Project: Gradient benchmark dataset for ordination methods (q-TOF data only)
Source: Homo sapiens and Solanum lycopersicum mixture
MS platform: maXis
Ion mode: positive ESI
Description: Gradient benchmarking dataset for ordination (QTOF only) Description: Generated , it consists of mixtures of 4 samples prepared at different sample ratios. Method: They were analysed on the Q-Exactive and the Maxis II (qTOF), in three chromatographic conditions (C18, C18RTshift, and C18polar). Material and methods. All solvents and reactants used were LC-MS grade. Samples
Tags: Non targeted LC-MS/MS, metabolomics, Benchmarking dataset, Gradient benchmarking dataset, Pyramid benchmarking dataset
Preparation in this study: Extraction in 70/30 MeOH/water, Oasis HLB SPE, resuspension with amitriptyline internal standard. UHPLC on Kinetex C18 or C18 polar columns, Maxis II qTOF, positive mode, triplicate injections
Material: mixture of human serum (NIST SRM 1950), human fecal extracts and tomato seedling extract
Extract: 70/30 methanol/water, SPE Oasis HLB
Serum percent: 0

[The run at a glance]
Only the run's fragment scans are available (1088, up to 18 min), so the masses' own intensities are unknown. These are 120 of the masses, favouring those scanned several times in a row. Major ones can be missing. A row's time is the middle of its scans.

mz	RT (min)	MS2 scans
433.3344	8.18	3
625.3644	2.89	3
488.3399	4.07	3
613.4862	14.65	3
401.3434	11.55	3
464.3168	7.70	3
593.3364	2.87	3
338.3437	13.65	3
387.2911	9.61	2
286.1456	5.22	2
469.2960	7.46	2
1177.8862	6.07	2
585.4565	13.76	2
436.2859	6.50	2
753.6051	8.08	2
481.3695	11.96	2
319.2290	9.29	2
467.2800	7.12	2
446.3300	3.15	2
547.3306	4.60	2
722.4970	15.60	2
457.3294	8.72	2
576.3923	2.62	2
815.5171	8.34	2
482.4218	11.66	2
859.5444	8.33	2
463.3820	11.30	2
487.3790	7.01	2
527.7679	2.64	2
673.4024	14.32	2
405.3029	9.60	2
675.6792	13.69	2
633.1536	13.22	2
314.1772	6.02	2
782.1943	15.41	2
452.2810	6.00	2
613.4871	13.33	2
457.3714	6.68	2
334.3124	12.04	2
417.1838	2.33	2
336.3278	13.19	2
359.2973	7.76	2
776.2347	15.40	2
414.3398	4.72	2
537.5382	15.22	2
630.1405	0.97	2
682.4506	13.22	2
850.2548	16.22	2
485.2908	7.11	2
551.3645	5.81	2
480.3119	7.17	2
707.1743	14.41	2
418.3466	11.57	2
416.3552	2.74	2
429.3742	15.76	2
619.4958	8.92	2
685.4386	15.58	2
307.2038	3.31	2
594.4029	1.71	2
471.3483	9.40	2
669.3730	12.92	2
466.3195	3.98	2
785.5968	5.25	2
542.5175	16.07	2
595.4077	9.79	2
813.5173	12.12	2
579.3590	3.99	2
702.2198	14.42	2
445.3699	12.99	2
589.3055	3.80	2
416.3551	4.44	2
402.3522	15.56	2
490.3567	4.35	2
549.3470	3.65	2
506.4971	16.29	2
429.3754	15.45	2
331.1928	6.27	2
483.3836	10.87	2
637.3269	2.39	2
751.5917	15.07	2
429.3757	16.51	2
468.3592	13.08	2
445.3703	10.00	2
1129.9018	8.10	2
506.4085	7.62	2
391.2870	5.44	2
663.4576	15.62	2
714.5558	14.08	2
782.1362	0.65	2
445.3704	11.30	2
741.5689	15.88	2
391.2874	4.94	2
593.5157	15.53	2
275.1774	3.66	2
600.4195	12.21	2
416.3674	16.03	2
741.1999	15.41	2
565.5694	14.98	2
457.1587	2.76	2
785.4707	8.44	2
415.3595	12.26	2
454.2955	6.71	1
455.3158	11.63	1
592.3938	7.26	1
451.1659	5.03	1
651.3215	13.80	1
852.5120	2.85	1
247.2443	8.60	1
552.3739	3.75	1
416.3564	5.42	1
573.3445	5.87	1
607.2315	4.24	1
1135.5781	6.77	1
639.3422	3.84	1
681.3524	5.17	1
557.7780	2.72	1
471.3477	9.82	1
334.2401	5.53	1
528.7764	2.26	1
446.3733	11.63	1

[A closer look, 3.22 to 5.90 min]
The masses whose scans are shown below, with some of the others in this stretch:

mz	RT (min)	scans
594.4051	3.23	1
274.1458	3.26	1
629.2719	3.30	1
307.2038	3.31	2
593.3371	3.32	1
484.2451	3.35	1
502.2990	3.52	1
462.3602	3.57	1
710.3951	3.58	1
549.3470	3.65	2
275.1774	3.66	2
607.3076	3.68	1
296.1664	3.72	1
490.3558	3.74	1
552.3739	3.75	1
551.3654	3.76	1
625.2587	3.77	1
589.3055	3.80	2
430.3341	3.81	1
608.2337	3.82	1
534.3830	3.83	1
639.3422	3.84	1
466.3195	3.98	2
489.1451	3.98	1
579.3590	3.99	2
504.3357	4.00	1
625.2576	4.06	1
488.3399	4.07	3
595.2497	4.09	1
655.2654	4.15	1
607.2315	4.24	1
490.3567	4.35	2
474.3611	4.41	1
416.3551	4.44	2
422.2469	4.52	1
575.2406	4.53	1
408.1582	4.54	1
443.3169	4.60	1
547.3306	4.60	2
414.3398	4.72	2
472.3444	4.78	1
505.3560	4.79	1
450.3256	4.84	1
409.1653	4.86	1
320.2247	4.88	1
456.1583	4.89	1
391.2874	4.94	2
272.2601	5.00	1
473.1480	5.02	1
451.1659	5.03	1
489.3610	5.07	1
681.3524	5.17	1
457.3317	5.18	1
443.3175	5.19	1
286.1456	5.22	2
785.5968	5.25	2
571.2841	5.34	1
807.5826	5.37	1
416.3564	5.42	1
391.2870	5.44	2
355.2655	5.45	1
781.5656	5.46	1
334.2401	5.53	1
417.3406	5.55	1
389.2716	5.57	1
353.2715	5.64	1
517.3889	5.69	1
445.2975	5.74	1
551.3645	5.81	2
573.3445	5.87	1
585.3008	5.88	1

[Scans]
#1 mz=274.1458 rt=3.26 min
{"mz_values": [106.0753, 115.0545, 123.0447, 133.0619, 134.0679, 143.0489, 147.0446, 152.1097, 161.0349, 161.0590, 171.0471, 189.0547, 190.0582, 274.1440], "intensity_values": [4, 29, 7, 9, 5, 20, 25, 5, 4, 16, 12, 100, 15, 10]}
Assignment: Ion formula C16H20NO3+; adduct and structure open. Confidence 1.00.
Peaks: 115.0545: C9H7+; 123.0447: C7H7O2+; 143.0489: C10H7O+; 147.0446: C9H7O2+; 161.0590: C10H9O2+; 189.0547: C11H9O3+ (loss of C5H11N)

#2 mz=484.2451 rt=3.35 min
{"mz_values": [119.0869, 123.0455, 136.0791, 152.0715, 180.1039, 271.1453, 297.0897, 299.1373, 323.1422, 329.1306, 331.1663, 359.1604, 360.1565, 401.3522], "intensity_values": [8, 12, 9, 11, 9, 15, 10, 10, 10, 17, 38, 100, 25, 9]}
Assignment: Ion formula probably C26H34N3O6+. This scan alone may not settle the call. Confidence 0.76.
Peaks: 152.0715: C8H10NO2+; 271.1453: C16H19N2O2+; 323.1422: C24H19O+; 331.1663: C18H23N2O4+; 359.1604: C19H23N2O5+; 360.1565: C18H22N3O5+

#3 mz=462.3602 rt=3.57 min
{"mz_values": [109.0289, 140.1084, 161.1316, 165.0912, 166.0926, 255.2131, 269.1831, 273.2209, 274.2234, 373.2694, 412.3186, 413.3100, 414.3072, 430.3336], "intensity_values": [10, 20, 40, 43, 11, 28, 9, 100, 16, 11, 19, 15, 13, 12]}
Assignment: Ion formula C28H48NO4+; adduct and structure open. Confidence 0.96.
Peaks: 109.0289: C6H5O2+; 161.1316: C12H17+; 165.0912: C10H13O2+; 273.2209: C19H29O+; 430.3336: C27H44NO3+ (loss of CH4O)

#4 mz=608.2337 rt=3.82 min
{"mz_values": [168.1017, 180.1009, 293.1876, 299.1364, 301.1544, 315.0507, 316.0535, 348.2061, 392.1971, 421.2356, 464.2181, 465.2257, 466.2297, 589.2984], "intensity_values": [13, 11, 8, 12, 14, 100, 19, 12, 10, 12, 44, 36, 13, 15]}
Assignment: Ion formula probably C36H34NO8+. This ion alone may not settle the call.

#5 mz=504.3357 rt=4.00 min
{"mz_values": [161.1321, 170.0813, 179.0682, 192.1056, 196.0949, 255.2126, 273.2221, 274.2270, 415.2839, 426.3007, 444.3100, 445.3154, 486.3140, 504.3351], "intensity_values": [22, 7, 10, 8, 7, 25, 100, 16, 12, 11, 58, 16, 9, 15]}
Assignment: C29H46NO6+; most likely C29H45NO6 as [M+H]+. No structure assigned. Confidence 0.95. Likely class: Steroids and steroid derivatives.
Peaks: 161.1321: C12H17+; 170.0813: C8H12NO3+; 273.2221: C19H29O+; 415.2839: C26H39O4+ (loss of C3H7NO2); 426.3007: C27H40NO3+ (loss of C2H6O3); 444.3100: C27H42NO4+ (loss of C2H4O2); 504.3351: precursor
Ranked candidates for C29H45NO6 [M+H]+: CC(=O)OC1CC(C(=O)O)CNC12OC1CC3C4CCC5CC(O)CCC5(C)C4CCC3(C)C1C2C (in silico) (11%); other (89%)

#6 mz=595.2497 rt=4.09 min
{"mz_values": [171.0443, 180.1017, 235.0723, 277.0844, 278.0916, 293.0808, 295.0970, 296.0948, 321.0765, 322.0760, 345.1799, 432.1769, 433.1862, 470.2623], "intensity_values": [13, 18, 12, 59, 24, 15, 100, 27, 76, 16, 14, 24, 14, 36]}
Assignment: Ion formula C35H35N2O7+; adduct and structure open. Confidence 0.93. Likely class: 2-arylbenzofuran flavonoids.
Peaks: 171.0443: C11H7O2+; 180.1017: C10H14NO2+; 235.0723: C11H11N2O4+; 293.0808: C18H13O4+; 295.0970: C18H15O4+; 296.0948: C20H12N2O+•; 321.0765: C19H13O5+; 345.1799: C19H25N2O4+; 432.1769: C33H22N+
Ranked candidates for C35H34N2O7 [M+H]+: COc1cc(C2Oc3ccc(C=CC(=O)NCCc4ccc(O)cc4)cc3C2C(=O)NCCc2ccc(O)cc2)ccc1O (21%); COc1cc(C=CC(=O)NCCc2ccc(O)cc2)cc2c1OC(c1cccc(O)c1)C2C(=O)NCCc1ccc(O)cc1 (in silico) (3%); COc1cc(C=CC(=O)NCCc2ccc(O)cc2)cc2c1OC(c1ccc(O)cc1)C2C(=O)NCCc1ccc(O)cc1 (in silico) (3%); other (73%)

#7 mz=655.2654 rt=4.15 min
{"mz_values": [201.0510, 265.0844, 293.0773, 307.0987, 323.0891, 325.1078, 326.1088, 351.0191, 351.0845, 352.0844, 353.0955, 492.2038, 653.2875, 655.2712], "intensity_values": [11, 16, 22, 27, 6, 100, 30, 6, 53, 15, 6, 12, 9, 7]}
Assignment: C37H39N2O9+; most likely C37H38N2O9 as [M+H]+. No structure assigned. Confidence 0.93. Likely class: 2-arylbenzofuran flavonoids.
Peaks: 201.0510: C7H9N2O5+; 293.0773: C13H13N2O6+; 307.0987: C22H13NO+•; 323.0891: C14H15N2O7+; 325.1078: C19H17O5+; 352.0844: C22H12N2O3+•; 492.2038: C28H30NO7+; 655.2712: precursor
Ranked candidates for C37H38N2O9 [M+H]+: COc1cc(CCNC(=O)C=Cc2cc(OC)c3c(c2)C(C(=O)NCCc2ccc(O)cc2)C(c2ccc(O)c(OC)c2)O3)ccc1O (in silico) (16%); COc1cc(C2Oc3c(OC)cc(C=CC(=O)NCCCc4ccc(O)cc4)cc3C2C(=O)NCC(O)c2ccc(O)cc2)ccc1O (in silico) (3%); other (81%)

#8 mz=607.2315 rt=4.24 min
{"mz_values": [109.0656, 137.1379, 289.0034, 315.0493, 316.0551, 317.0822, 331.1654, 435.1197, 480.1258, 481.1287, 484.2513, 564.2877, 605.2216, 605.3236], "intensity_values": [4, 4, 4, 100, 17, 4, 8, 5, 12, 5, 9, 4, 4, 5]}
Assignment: Formula only (level 4): C33H35FN2O6S, [M+H]+.
Peaks: 435.1197: C24H20FN2O3S+; 480.1258: C26H23FNO5S+

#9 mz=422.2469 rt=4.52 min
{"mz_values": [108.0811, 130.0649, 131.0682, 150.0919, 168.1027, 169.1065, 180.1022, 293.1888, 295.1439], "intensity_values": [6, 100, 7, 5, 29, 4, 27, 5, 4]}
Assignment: C25H32N3O3+; most likely C25H31N3O3 as [M+H]+. No structure assigned. Confidence 0.90.
Peaks: 108.0811: C7H10N+; 130.0649: C9H8N+; 150.0919: C9H12NO+; 168.1027: C9H14NO2+; 180.1022: C10H14NO2+

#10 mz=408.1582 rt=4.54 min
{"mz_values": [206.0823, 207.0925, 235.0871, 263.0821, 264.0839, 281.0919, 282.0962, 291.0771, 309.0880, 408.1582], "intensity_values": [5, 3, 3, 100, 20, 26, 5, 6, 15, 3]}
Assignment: C22H22N3O5+; most likely C22H21N3O5 as [M+H]+. No structure assigned. Confidence 0.92.
Peaks: 206.0823: C11H12NO3+; 263.0821: C16H11N2O2+; 281.0919: C16H13N2O3+; 291.0771: C17H11N2O3+; 309.0880: C17H13N2O4+ (loss of C5H9NO); 408.1582: precursor
Ranked candidates for C22H21N3O5 [M+H]+: CC(C)C(NC(=O)c1cc2c([nH]c3ccccc32)c(-c2ccc(CO)o2)n1)C(=O)O (in silico) (23%); other (77%)

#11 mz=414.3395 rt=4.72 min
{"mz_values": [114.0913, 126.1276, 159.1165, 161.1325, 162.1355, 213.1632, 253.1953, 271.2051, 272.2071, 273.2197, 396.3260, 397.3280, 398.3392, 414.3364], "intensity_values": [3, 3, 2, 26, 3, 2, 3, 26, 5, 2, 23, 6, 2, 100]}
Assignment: Ion formula C27H44NO2+; adduct and structure open. May be an in-source fragment. Confidence 1.00.
Peaks: 114.0913: C6H12NO+; 126.1276: C8H16N+; 159.1165: C12H15+; 161.1325: C12H17+; 213.1632: C16H21+; 253.1953: C19H25+; 271.2051: C19H27O+; 396.3260: C27H42NO+ (loss of H2O); 414.3364: precursor

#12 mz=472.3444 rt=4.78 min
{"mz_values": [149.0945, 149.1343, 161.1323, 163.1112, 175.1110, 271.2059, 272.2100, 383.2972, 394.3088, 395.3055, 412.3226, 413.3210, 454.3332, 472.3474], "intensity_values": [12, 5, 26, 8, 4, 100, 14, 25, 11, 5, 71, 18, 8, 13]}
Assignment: Ion formula C29H46NO4+; adduct and structure open. Confidence 0.99.
Peaks: 161.1323: C12H17+; 163.1112: C11H15O+; 175.1110: C12H15O+; 271.2059: C19H27O+; 412.3226: C27H42NO2+ (loss of C2H4O2); 454.3332: C29H44NO3+ (loss of H2O); 472.3474: precursor

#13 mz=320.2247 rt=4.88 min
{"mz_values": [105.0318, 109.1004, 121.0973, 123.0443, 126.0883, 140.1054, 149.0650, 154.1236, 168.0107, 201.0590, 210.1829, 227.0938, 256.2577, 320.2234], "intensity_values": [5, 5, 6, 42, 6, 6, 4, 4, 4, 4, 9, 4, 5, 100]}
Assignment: Ion formula C19H30NO3+; adduct and structure open. Confidence 0.92.
Peaks: 109.1004: C8H13+; 123.0443: C7H7O2+; 154.1236: C9H16NO+; 320.2234: precursor

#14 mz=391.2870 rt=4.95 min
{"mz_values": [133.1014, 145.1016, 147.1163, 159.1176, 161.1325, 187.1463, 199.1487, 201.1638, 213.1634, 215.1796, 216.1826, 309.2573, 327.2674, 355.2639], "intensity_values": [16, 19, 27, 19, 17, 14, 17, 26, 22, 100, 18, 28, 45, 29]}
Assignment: Level 2: 12-Ketolithocholic acid | C24H38O4 | [M+H]+ | C1C(=O)C2(C)C(C(C)CCC(=O)O)CCC2C2CCC3CC(O)CCC3(C)C12. (Steroids and steroid derivatives).
Peaks: 133.1014: C10H13+; 145.1016: C11H13+; 147.1163: C11H15+; 159.1176: C12H15+; 161.1325: C12H17+; 199.1487: C15H19+; 201.1638: C15H21+; 213.1634: C16H21+; 215.1796: C16H23+; 309.2573: C23H33+; 327.2674: C23H35O+ (loss of CH2O2 + H2O); 355.2639: C24H35O2+ (loss of 2 H2O)

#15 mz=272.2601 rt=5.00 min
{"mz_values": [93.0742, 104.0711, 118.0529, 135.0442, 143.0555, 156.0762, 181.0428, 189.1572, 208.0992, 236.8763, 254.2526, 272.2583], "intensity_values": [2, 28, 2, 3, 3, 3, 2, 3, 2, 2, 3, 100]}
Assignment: C16H34NO2+; most likely C16H33NO2 as [M+H]+. No structure assigned. Confidence 0.95. Likely class: Carboxylic acids and derivatives.
Peaks: 104.0711: C4H10NO2+; 272.2583: precursor
Ranked candidates: 2-(Dodecyldimethylammonio)acetate, CCCCCCCCCCCC[N+](C)(C)CC(=O)[O-] as [M+H]+ (42%); Dodecyl methacrylate, C=C(C)C(=O)OCCCCCCCCCCCC as [M+NH4]+ (3%); other (55%)

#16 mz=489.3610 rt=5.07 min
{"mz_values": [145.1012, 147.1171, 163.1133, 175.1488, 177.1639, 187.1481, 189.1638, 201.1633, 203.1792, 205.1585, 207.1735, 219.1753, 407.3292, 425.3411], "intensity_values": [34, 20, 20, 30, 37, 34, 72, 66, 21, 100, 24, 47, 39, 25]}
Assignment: Formula C30H48O5, ion [M+H]+. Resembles euscaphic acid (CC1CCC2(C(=O)O)CCC3(C)C(=CCC4C5(C)CC(O)C(O)C(C)(C)C5CCC43C)C2C1(C)O) but not peak for peak; possibly an isomer. Could also be arjunic acid (CC1(C)CCC2(C(=O)O)CCC3(C)C(=CCC4C5(C)CC(O)C(O)C(C)(C)C5CCC43C)C2C1O).
Peaks: 145.1012: C11H13+; 147.1171: C11H15+; 175.1488: C13H19+; 177.1639: C13H21+; 187.1481: C14H19+; 189.1638: C14H21+; 201.1633: C15H21+; 205.1585: C14H21O+; 207.1735: C14H23O+; 219.1753: C15H23O+; 407.3292: C29H43O+; 425.3411: C29H45O2+ (loss of CH2O2 + H2O)

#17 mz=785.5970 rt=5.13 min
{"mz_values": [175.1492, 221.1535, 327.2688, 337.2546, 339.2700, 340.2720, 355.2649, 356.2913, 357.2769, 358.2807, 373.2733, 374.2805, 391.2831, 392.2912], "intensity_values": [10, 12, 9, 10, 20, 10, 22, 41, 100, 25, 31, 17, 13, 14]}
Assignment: Ion formula C48H81O8+; adduct and structure open. This scan alone may not settle the call. Confidence 0.97.
Peaks: 175.1492: C13H19+; 221.1535: C14H21O2+; 327.2688: C23H35O+; 339.2700: C24H35O+; 355.2649: C24H35O2+; 373.2733: C24H37O3+; 374.2805: C24H38O3+•; 391.2831: C24H39O4+; 392.2912: C24H40O4+•

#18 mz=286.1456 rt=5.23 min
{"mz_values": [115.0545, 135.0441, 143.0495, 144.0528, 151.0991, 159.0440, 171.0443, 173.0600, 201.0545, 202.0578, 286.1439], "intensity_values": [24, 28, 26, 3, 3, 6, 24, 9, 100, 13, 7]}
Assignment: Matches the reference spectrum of Piperine. Formula C17H19NO3, ion [M+H]+, structure O=C(C=CC=Cc1ccc2c(c1)OCO2)N1CCCCC1. Class: Alkaloids and derivatives.
Peaks: 115.0545: C9H7+; 135.0441: C8H7O2+; 143.0495: C10H7O+; 159.0440: C10H7O2+; 171.0443: C11H7O2+; 173.0600: C11H9O2+ (*C=CC=Cc1ccc2c(c1)OCO2); 201.0545: C12H9O3+ (*C(=O)C=CC=Cc1ccc2c(c1)OCO2); 286.1439: precursor

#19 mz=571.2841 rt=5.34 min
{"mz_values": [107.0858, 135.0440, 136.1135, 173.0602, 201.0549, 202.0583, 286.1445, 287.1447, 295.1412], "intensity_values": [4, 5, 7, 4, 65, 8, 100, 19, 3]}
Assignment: Ion formula C34H39N2O6+; adduct and structure open. Confidence 1.00. Likely class: Benzodioxoles.
Peaks: 135.0440: C8H7O2+; 201.0549: C12H9O3+; 286.1445: C17H20NO3+; 287.1447: C21H19O+

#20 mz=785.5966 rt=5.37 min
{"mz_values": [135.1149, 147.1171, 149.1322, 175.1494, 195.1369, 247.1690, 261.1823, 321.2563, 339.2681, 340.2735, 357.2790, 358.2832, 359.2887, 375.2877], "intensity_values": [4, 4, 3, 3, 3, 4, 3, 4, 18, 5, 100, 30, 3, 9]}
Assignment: Ion formula C48H81O8+; adduct and structure open. Confidence 1.00. Likely class: Steroids and steroid derivatives.
Peaks: 147.1171: C11H15+; 247.1690: C16H23O2+; 321.2563: C24H33+; 339.2681: C24H35O+; 357.2790: C24H37O2+; 375.2877: C24H39O3+

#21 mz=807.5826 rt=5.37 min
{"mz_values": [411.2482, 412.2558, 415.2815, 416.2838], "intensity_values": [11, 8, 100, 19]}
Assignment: Ion formula C48H80NaO8+; adduct and structure open. Confidence 1.00. Likely class: Steroids and steroid derivatives.
Peaks: 415.2815: C24H40NaO4+
Ranked candidates for C24H40O4 [2M+Na]+: Deoxycholic acid, CC(CCC(=O)O)C1CCC2C3CCC4CC(O)CCC4(C)C3CC(O)C12C (16%); ChenoDeoxyCholic acid, CC(CCC(=O)O)C1CCC2C3C(O)CC4CC(O)CCC4(C)C3CCC12C (11%); Hyodeoxycholic acid, CC(CCC(=O)O)C1CCC2C3CC(O)C4CC(O)CCC4(C)C3CCC12C (7%); CC(CCC(=O)O)C1CCC2C3CCC4CC(O)CCC4(C)C3C(O)CC12C (4%); other (62%)

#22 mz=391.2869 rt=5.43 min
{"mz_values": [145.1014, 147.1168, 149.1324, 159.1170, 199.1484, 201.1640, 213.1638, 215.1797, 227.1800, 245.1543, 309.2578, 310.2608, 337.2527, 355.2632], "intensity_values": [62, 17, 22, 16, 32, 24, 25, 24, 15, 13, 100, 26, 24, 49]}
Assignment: C24H38O4, seen as [M+H]+. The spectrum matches 12-Ketolithocholic acid, CC(CCC(=O)O)C1CCC2C3CCC4CC(O)CCC4(C)C3CC(=O)C12C (MSI level 2).
Peaks: 145.1014: C11H13+; 147.1168: C11H15+; 149.1324: C11H17+; 159.1170: C12H15+; 199.1484: C15H19+; 201.1640: C15H21+; 213.1638: C16H21+; 215.1797: C16H23+; 227.1800: C17H23+; 245.1543: C16H21O2+; 309.2578: C23H33+; 337.2527: C24H33O+ (loss of 3 H2O); 355.2632: C24H35O2+ (loss of 2 H2O)

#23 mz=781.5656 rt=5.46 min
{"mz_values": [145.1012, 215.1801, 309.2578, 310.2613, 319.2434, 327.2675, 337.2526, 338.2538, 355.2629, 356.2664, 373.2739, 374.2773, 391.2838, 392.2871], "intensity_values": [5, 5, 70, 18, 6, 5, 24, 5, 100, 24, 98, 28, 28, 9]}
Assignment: Appears at about the same time as scan 22, and the two masses fit one molecule, C24H38O4, as [M+H]+ there and [2M+H]+ here. So this ion is probably C48H77O8+.
Peaks: 145.1012: C11H13+; 215.1801: C16H23+; 309.2578: C23H33+; 319.2434: C24H31+; 327.2675: C23H35O+; 337.2526: C24H33O+; 355.2629: C24H35O2+; 373.2739: C24H37O3+; 391.2838: C24H39O4+

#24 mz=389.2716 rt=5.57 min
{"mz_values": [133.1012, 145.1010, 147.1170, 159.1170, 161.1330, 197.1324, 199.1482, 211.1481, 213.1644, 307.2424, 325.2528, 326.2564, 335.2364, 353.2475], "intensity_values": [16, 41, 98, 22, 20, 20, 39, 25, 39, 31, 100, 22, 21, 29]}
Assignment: Ion formula C24H37O4+; adduct and structure open. Confidence 1.00.
Peaks: 133.1012: C10H13+; 145.1010: C11H13+; 147.1170: C11H15+; 159.1170: C12H15+; 161.1330: C12H17+; 197.1324: C15H17+; 199.1482: C15H19+; 211.1481: C16H19+; 213.1644: C16H21+; 307.2424: C23H31+; 325.2528: C23H33O+ (loss of CH2O2 + H2O); 335.2364: C24H31O+ (loss of 3 H2O); 353.2475: C24H33O2+ (loss of 2 H2O)

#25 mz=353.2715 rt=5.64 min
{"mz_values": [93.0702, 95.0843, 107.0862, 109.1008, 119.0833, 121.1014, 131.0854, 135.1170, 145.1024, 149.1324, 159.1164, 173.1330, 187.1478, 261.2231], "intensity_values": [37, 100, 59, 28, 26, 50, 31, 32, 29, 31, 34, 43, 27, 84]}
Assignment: Ion formula C21H37O4+; adduct and structure open. Confidence 1.00.
Peaks: 93.0702: C7H9+; 107.0862: C8H11+; 109.1008: C8H13+; 121.1014: C9H13+; 131.0854: C10H11+; 135.1170: C10H15+; 149.1324: C11H17+; 159.1164: C12H15+; 173.1330: C13H17+; 187.1478: C14H19+

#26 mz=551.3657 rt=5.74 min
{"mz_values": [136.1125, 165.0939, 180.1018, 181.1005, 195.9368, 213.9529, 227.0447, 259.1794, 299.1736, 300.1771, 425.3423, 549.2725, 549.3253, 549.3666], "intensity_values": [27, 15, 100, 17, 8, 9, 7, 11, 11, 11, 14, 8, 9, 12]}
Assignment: Fragments with one fitting formula: 136.1125 C9H14N+. Formula: undetermined. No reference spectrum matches.

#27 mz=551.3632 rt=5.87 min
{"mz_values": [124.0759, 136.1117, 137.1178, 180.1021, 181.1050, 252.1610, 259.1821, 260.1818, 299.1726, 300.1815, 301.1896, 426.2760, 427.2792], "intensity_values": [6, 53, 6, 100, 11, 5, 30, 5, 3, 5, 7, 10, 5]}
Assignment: Fragments with one fitting formula: 136.1117 C9H14N+, 124.0759 C7H10NO+. Formula: undetermined. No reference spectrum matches.

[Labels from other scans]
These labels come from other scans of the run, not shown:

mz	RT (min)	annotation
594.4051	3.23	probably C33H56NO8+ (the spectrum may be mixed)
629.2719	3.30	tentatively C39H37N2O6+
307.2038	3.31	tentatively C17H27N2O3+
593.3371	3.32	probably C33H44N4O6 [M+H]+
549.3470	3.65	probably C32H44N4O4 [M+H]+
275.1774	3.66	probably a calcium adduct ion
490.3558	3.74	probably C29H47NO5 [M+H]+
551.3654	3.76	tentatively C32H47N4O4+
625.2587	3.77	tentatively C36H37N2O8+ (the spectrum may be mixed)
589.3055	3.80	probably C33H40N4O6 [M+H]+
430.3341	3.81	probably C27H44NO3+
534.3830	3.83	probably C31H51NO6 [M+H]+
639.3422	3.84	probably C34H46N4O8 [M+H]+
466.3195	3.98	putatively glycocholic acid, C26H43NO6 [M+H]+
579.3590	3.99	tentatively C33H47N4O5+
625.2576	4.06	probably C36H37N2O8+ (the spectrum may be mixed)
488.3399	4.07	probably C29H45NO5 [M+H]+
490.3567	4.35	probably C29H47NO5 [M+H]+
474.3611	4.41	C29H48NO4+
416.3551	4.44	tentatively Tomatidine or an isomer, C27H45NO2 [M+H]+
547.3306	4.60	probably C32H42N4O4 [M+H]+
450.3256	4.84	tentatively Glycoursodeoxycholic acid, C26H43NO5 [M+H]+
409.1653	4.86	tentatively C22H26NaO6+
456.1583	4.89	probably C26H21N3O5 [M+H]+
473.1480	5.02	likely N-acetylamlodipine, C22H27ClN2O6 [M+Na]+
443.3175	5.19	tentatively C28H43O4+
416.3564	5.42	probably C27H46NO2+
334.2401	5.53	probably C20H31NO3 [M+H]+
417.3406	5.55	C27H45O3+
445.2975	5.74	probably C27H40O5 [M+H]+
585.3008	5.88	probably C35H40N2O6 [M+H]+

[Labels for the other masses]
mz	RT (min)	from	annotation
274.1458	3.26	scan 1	C16H20NO3+
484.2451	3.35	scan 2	tentatively C26H34N3O6+
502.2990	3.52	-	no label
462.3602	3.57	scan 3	C28H48NO4+
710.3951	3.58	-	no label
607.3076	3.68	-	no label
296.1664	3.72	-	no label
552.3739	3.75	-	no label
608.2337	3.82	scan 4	tentatively C36H34NO8+
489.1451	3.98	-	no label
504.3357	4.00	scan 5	probably C29H45NO6 [M+H]+
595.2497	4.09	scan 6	C35H35N2O7+
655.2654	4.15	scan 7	probably C37H38N2O9 [M+H]+
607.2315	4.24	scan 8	probably C33H35FN2O6S [M+H]+
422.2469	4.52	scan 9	probably C25H31N3O3 [M+H]+
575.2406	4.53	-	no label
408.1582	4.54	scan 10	probably C22H21N3O5 [M+H]+
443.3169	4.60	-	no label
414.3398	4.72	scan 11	C27H44NO2+
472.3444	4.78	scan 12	C29H46NO4+
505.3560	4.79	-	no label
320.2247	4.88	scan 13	C19H30NO3+
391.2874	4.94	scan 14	putatively 12-Ketolithocholic acid, C24H38O4 [M+H]+
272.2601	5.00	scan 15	probably C16H33NO2 [M+H]+
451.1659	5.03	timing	probably [M+H]+ of the molecule that gives 473.1480 (likely N-acetylamlodipine)
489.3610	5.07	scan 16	tentatively euscaphic acid or an isomer, C30H48O5 [M+H]+
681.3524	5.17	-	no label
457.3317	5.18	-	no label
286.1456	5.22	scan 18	putatively Piperine, C17H19NO3 [M+H]+
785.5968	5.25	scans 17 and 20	probably C48H81O8+
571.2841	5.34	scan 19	C34H39N2O6+
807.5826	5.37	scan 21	C48H80NaO8+
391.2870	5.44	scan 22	putatively 12-Ketolithocholic acid, C24H38O4 [M+H]+
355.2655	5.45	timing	probably [M+H-2H2O]+ of the molecule that gives 391.2870 (putatively 12-Ketolithocholic acid)
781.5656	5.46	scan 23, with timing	probably [2M+H]+ of the molecule that gives 391.2870 (putatively 12-Ketolithocholic acid)
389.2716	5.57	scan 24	C24H37O4+
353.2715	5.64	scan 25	C21H37O4+
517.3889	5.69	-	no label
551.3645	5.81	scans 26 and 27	no label
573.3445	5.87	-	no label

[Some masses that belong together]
- At 5.02 min, 2 masses probably come from one molecule, likely N-acetylamlodipine (C22H27ClN2O6): 473.1480 [M+Na]+ and 451.1659 [M+H]+.
- At 5.44 min, 3 masses probably come from one molecule, putatively 12-Ketolithocholic acid (C24H38O4): 391.2870 [M+H]+, 355.2655 [M+H-2H2O]+ and 781.5656 [2M+H]+.